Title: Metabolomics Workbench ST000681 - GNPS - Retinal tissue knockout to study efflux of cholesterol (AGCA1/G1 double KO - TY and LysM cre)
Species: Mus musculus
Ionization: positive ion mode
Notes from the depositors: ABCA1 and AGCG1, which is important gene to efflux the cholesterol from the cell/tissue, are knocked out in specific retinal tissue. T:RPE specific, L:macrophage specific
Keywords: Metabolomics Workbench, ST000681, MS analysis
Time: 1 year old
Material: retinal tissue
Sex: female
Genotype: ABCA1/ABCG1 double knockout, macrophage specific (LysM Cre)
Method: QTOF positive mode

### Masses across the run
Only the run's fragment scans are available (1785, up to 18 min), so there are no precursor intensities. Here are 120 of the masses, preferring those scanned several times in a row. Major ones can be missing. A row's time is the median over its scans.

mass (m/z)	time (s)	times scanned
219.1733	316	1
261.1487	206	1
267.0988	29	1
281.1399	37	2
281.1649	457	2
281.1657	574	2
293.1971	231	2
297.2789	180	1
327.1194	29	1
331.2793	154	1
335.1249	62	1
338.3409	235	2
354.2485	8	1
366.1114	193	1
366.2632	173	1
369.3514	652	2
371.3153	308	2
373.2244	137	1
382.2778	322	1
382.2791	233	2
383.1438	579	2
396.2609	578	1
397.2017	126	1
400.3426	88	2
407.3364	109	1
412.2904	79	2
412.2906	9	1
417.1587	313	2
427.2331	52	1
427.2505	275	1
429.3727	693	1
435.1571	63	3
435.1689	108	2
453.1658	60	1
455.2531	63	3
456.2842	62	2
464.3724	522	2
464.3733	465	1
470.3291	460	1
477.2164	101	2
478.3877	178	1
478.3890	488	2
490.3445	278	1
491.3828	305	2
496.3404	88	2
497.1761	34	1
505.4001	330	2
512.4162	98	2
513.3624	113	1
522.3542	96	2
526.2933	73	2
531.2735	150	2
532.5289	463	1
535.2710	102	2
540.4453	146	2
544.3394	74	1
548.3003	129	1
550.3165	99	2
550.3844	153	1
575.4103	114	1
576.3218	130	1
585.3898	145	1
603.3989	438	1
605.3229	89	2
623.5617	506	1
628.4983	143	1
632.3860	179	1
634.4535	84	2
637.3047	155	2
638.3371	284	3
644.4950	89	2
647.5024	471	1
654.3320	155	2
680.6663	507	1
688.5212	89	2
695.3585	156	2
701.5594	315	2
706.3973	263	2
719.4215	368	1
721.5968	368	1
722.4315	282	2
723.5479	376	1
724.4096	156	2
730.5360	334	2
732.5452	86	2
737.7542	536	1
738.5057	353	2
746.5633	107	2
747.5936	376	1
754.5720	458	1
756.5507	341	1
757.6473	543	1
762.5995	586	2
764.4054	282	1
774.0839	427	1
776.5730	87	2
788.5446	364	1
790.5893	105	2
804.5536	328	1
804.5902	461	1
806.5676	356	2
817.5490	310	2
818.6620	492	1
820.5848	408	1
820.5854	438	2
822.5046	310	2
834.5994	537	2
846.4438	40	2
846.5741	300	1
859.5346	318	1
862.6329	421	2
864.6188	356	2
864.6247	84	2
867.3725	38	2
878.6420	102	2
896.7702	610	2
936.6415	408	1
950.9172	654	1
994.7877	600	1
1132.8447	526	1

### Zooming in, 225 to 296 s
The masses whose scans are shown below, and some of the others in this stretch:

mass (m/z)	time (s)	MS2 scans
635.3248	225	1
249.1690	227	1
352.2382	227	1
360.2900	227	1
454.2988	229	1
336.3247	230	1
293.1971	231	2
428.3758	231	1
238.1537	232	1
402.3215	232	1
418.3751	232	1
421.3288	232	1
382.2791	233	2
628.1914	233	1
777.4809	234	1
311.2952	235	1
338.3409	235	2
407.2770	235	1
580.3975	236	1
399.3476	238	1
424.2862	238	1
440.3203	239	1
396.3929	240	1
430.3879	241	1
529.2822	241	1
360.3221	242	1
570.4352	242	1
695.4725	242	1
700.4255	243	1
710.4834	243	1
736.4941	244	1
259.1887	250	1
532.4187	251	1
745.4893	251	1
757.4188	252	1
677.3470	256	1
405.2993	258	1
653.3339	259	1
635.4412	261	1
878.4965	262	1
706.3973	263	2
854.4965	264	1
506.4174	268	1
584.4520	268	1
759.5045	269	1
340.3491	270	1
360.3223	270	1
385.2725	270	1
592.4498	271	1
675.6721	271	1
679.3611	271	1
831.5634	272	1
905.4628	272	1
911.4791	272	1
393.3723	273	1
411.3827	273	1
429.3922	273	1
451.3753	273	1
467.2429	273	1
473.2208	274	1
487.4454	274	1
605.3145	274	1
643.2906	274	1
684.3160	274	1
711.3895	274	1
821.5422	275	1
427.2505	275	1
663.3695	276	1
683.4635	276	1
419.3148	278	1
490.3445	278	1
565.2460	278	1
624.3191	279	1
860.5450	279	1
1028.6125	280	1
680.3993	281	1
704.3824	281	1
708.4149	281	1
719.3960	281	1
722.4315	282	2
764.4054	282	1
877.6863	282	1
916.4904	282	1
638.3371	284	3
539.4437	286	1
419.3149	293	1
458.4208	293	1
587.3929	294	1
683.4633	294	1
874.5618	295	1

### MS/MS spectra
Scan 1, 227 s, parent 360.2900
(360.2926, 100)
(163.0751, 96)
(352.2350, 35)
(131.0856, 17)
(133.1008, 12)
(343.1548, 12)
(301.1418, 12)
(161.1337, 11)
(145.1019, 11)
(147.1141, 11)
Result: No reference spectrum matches. Formula: undetermined. Small ions: 145.1019 C11H13+, 133.1008 C10H13+, 131.0856 C10H11+.

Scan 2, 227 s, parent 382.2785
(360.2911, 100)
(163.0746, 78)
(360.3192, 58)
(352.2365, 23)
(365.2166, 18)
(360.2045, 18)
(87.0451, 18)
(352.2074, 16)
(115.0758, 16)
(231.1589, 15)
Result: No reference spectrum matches. Formula: undetermined. Small ions: 115.0758 C6H11O2+.

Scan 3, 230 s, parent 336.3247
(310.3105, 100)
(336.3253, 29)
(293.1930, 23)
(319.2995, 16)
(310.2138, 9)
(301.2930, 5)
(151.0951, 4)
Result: Tentative composition C22H42NO+. This scan alone may not settle the call.
Assigned peaks: 336.3253 C22H42NO+ precursor | 319.2995 C22H39O+ (NH3 lost) | 310.3105 C20H40NO+ (C2H2 lost)

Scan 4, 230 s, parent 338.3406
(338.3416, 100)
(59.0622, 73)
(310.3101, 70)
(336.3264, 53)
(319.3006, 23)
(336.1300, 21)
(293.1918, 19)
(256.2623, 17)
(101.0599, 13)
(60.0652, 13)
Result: Tentative composition C22H44NO+. This scan alone may not settle the call.

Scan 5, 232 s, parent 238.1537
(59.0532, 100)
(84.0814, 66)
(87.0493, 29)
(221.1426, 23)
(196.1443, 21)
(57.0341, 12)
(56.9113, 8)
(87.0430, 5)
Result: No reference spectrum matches. Formula: undetermined. Small ions: 84.0814 C5H10N+, 57.0341 C3H5O+.

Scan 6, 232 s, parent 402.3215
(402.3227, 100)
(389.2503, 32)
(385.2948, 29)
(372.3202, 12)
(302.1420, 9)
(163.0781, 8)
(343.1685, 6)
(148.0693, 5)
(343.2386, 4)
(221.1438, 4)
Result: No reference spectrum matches. Formula: undetermined. Neutral losses: NH3 to 385.2948.

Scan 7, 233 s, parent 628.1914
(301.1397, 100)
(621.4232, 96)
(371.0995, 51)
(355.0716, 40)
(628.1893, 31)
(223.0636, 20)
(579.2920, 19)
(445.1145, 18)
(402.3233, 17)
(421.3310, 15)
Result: Reads as siloxane background ion. This scan alone may not settle the call.

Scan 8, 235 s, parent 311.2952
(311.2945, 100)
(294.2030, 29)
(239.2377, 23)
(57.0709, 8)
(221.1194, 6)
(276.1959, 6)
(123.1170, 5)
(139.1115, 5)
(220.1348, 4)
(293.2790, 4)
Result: Composition C20H39O2+; not identified further. This scan alone may not settle the call.

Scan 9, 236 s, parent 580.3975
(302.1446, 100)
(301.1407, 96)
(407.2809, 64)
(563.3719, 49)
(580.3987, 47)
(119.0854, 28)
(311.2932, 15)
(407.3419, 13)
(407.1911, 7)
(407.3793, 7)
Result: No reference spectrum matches. Candidate ion formulas, none certain: C29H59NO8P+ 0.67. Assuming C29H59NO8P+: fragments: 563.3719 C29H56O8P+, 311.2932 C20H39O2+, 301.1407 C11H26O7P+, 119.0854 C9H11+. Neutral losses: NH3 to 563.3719.

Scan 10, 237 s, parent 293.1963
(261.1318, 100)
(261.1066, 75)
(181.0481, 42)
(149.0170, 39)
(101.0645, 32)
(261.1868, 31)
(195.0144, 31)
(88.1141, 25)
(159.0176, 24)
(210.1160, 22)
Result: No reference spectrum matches. Formula: undetermined.

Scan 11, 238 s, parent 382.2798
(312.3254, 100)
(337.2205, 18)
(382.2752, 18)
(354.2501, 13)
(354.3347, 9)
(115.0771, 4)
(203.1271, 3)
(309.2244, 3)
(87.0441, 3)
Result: Tentative composition C18H40NO7+. The call may need more than this one scan. Much of the strong signal is not assigned to this ion.

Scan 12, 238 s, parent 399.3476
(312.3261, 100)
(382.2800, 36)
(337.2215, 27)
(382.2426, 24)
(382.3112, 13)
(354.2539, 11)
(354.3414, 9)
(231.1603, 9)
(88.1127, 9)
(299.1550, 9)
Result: Tentative composition C24H47O4+. The call may need more than this one scan.

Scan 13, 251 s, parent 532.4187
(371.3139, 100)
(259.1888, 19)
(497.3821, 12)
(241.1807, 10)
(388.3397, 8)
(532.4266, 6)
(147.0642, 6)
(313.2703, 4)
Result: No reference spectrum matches. Candidate ion formulas, none certain: C29H58NO7+ 0.28. Neutral losses: H2O + NH3 to 497.3821.

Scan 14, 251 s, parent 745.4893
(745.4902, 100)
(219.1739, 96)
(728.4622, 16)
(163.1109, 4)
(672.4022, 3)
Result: [M+NH4]+ of C44H61N3O6; best candidate, uncertain: CC(C)(C)c1cc(Cn2c(=O)n(Cc3cc(C(C)(C)C)c(O)c(C(C)(C)C)c3)c(=O)n(Cc3cc(C(C)(C)C)c(O)c(C(C)(C)C)c3)c2=O)ccc1O. Likely class: Benzene and substituted derivatives.
Assigned peaks: 745.4902 C44H65N4O6+ precursor | 728.4622 C44H62N3O6+ (NH3 lost) | 219.1739 C15H23O+ | 163.1109 C11H15O+
Ranked candidates for C44H61N3O6 [M+NH4]+: CC(C)(C)c1cc(Cn2c(=O)n(Cc3cc(C(C)(C)C)c(O)c(C(C)(C)C)c3)c(=O)n(Cc3cc(C(C)(C)C)c(O)c(C(C)(C)C)c3)c2=O)ccc1O: 0.67 | not listed: 0.33

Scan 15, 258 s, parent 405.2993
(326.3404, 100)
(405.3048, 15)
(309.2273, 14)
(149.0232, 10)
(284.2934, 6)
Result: Tentative composition C25H41O4+. This scan alone may not settle the call. Much of the strong signal is not assigned to this ion.

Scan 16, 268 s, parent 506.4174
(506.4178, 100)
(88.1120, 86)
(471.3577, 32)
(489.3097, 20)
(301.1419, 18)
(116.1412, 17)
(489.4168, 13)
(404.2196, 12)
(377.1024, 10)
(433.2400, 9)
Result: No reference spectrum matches. Formula: undetermined. Small ions: 88.1120 C5H14N+.

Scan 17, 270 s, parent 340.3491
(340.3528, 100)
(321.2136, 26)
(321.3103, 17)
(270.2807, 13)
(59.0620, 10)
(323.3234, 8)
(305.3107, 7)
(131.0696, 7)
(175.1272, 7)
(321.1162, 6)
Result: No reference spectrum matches. Formula: undetermined. Neutral losses: NH3 to 323.3234, H2O + NH3 to 305.3107.

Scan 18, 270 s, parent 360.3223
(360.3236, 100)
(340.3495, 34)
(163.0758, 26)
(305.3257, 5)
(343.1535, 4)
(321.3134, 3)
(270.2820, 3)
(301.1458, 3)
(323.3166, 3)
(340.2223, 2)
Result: Tentative composition C22H43NNaO+. This scan alone may not settle the call.

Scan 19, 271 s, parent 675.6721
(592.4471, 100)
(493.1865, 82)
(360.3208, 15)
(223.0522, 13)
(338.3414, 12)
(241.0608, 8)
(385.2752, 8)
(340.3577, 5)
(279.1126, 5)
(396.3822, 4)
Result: Tentative composition C44H87N2O2+. This scan alone may not settle the call. Much of the strong signal is not assigned to this ion.

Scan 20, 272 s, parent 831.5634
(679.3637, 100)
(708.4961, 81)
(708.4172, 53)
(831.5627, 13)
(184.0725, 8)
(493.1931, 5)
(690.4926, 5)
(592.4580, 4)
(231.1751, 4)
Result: Tentative composition C47H80N2O8P+. Much of the strong signal is not assigned to this ion.

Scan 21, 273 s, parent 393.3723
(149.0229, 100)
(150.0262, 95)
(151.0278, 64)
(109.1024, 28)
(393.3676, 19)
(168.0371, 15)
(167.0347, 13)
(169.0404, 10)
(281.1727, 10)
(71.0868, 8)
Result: Tentative composition C26H49O2+. This ion alone may not settle the call. Much of the strong signal is not assigned to this ion.

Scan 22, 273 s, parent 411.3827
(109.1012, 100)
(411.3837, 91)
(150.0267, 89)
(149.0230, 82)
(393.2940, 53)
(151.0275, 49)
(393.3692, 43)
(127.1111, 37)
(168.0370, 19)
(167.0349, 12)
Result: Composition C26H51O3+; not identified further.

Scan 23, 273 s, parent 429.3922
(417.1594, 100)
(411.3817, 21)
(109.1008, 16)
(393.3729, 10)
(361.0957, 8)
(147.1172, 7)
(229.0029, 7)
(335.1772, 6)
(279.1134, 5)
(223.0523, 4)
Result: Tentative composition C26H53O4+. Much of the strong signal is not assigned to this ion.

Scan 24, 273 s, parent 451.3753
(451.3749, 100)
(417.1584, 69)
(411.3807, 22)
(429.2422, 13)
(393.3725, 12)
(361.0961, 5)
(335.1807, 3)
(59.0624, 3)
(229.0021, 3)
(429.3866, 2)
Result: Composition C26H52NaO4+; not identified further. This ion alone may not settle the call.

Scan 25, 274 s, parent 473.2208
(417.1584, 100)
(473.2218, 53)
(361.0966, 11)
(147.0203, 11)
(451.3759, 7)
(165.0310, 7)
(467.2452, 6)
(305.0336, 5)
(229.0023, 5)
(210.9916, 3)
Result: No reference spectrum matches. Candidate ion formulas, none certain: C23H39O6P2+ 0.15. Neutral losses: C4H8 to 417.1584.

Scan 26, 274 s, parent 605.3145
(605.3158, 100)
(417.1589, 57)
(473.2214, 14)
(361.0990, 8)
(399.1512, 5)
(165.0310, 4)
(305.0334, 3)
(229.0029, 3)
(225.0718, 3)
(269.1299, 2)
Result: Ion C33H51O6P2+, likely [M+H]+ of C33H50O6P2; structure open.
Assigned peaks: 605.3158 C33H51O6P2+ precursor | 417.1589 C19H31O6P2+ | 305.0334 C11H15O6P2+ | 269.1299 C14H22O3P+ | 229.0029 C5H11O6P2+

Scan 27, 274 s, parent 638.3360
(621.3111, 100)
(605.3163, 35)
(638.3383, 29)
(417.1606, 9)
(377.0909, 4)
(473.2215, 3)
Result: Tentative composition C33H54NO7P2+. This ion alone may not settle the call.
Assigned peaks: 638.3383 C33H54NO7P2+ precursor | 621.3111 C33H51O7P2+ (NH3 lost)

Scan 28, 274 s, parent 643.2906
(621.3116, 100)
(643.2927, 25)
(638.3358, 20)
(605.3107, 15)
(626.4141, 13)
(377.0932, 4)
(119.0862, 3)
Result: Tentative composition C33H50NaO7P2+. Much of the strong signal is not assigned to this ion.

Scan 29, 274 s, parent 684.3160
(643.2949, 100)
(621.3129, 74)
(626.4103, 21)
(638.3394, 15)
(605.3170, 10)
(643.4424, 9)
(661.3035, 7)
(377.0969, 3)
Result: Tentative composition C35H53NNaO7P2+. This ion alone may not settle the call.
Assigned peaks: 621.3129 C33H51O7P2+ (C2H2NNa lost) | 605.3170 C33H51O6P2+ (C2H2NNaO lost)

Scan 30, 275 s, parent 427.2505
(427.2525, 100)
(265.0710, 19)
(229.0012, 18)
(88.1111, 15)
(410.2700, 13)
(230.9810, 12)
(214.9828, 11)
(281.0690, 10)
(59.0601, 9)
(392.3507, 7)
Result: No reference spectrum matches. Formula: undetermined. Small ions: 88.1111 C5H14N+, 59.0601 C2H7N2+.

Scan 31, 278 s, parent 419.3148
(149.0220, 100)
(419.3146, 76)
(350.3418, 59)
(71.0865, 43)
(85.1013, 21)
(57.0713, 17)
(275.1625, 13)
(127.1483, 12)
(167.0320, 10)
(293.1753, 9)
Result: Tentative composition C26H43O4+. This scan alone may not settle the call.

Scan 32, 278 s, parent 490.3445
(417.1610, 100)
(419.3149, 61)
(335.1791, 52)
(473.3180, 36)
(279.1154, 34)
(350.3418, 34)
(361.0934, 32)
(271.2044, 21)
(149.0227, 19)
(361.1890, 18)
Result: Tentative composition C29H49NO3P+. This scan alone may not settle the call.

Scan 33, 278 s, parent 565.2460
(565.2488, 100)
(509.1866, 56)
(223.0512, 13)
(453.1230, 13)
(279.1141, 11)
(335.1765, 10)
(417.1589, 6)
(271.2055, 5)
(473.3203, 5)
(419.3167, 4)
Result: Tentative composition C29H43O7P2+.
Assigned peaks: 565.2488 C29H43O7P2+ precursor | 509.1866 C25H35O7P2+ (C4H8 lost) | 453.1230 C21H27O7P2+ | 419.3167 C26H43O4+ | 279.1141 C15H20O3P+ | 271.2055 C19H27O+ | 223.0512 C11H12O3P+

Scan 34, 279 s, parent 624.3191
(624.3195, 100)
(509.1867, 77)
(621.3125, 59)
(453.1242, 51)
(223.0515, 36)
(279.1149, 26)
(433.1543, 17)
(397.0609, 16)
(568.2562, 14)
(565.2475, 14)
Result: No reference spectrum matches. Formula: undetermined. Neutral losses: C4H8 to 568.2562, C3H9N to 565.2475.

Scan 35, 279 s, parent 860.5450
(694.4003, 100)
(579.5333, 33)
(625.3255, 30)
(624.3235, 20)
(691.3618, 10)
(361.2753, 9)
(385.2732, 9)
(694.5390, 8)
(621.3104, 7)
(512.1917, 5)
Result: Tentative composition C48H79NO10P+. Much of the strong signal is not assigned to this ion.

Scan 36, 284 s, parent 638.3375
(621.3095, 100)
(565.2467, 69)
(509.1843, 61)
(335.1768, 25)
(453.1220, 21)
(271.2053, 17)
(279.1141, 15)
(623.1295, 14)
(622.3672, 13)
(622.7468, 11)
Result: Tentative composition C33H54NO7P2+.
Assigned peaks: 621.3095 C33H51O7P2+ (NH3 lost) | 565.2467 C29H43O7P2+ (C4H11N lost) | 509.1843 C25H35O7P2+ | 453.1220 C21H27O7P2+ | 279.1141 C15H20O3P+ | 271.2053 C19H27O+
Ranked candidates for C33H50O7P2 [M+NH4]+: CC(C)(C)c1ccc(OP2OCC3(CO2)COP(=O)(Oc2ccc(C(C)(C)C)cc2C(C)(C)C)OC3)c(C(C)(C)C)c1: 0.39 | not listed: 0.61

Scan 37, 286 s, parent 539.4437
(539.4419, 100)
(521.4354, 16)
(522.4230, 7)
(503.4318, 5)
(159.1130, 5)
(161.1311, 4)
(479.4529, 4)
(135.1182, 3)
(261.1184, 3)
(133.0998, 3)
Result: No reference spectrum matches. Formula: undetermined.

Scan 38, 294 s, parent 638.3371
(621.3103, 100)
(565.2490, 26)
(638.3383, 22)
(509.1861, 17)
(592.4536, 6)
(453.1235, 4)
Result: Tentative composition C33H54NO7P2+.
Assigned peaks: 638.3383 C33H54NO7P2+ precursor | 621.3103 C33H51O7P2+ (NH3 lost) | 565.2490 C29H43O7P2+ (C4H11N lost) | 509.1861 C25H35O7P2+
Ranked candidates for C33H50O7P2 [M+NH4]+: CC(C)(C)c1ccc(OP2OCC3(CO2)COP(=O)(Oc2ccc(C(C)(C)C)cc2C(C)(C)C)OC3)c(C(C)(C)C)c1: 0.39 | not listed: 0.61

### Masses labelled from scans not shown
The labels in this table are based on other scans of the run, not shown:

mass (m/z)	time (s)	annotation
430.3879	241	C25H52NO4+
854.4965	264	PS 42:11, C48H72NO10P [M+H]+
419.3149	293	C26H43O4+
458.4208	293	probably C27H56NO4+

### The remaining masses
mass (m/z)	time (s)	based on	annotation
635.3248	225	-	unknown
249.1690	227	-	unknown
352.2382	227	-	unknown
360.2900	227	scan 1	unknown
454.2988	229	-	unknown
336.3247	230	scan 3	tentatively C22H42NO+
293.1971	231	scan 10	unknown
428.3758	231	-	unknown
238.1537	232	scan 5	unknown
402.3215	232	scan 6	unknown
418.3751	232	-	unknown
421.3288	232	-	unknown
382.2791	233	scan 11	tentatively C18H40NO7+ (the spectrum may be mixed)
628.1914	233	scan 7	probably a siloxane background ion
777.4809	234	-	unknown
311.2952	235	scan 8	probably C20H39O2+
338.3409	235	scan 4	tentatively C22H44NO+
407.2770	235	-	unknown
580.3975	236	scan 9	unknown
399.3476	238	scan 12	tentatively C24H47O4+
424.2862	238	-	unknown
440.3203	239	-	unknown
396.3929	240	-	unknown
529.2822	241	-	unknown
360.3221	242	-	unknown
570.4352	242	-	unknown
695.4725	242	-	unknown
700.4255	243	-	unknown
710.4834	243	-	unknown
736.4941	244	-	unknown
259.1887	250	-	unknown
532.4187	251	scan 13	unknown
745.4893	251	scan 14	tentatively CC(C)(C)c1cc(Cn2c(=O)n(Cc3cc(C(C)(C)C)c(O)c(C(C)(C)C)c3)c(=O)n(Cc3cc(C(C)(C)C)c(O)c(C(C)(C)C)c3)c2=O)ccc1O, C44H61N3O6 [M+NH4]+, usually a lab contaminant
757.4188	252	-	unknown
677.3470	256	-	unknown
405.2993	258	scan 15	tentatively C25H41O4+ (the spectrum may be mixed)
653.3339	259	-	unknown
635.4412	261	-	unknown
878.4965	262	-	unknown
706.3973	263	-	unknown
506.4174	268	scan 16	unknown
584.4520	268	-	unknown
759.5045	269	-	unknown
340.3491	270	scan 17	unknown
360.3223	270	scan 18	tentatively C22H43NNaO+
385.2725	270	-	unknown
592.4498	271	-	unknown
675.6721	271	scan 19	tentatively C44H87N2O2+ (the spectrum may be mixed)
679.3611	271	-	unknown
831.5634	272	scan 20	tentatively C47H80N2O8P+ (the spectrum may be mixed)
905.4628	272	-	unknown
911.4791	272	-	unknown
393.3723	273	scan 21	tentatively C26H49O2+ (the spectrum may be mixed)
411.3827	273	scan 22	probably C26H51O3+
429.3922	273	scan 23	tentatively C26H53O4+ (the spectrum may be mixed)
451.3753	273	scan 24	probably C26H52NaO4+
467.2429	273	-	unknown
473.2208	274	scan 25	unknown
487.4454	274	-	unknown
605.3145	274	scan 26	probably C33H50O6P2 [M+H]+
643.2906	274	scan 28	tentatively C33H50NaO7P2+ (the spectrum may be mixed)
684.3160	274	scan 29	tentatively C35H53NNaO7P2+
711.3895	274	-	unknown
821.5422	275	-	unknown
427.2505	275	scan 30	unknown
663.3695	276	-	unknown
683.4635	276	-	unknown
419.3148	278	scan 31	tentatively C26H43O4+
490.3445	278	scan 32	tentatively C29H49NO3P+
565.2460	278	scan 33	tentatively C29H43O7P2+
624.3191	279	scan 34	unknown
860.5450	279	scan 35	tentatively C48H79NO10P+ (the spectrum may be mixed)
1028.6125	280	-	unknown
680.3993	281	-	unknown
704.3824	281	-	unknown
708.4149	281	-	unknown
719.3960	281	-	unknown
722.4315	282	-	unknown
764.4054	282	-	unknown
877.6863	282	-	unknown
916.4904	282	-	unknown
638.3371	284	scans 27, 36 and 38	tentatively C33H54NO7P2+
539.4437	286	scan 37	unknown
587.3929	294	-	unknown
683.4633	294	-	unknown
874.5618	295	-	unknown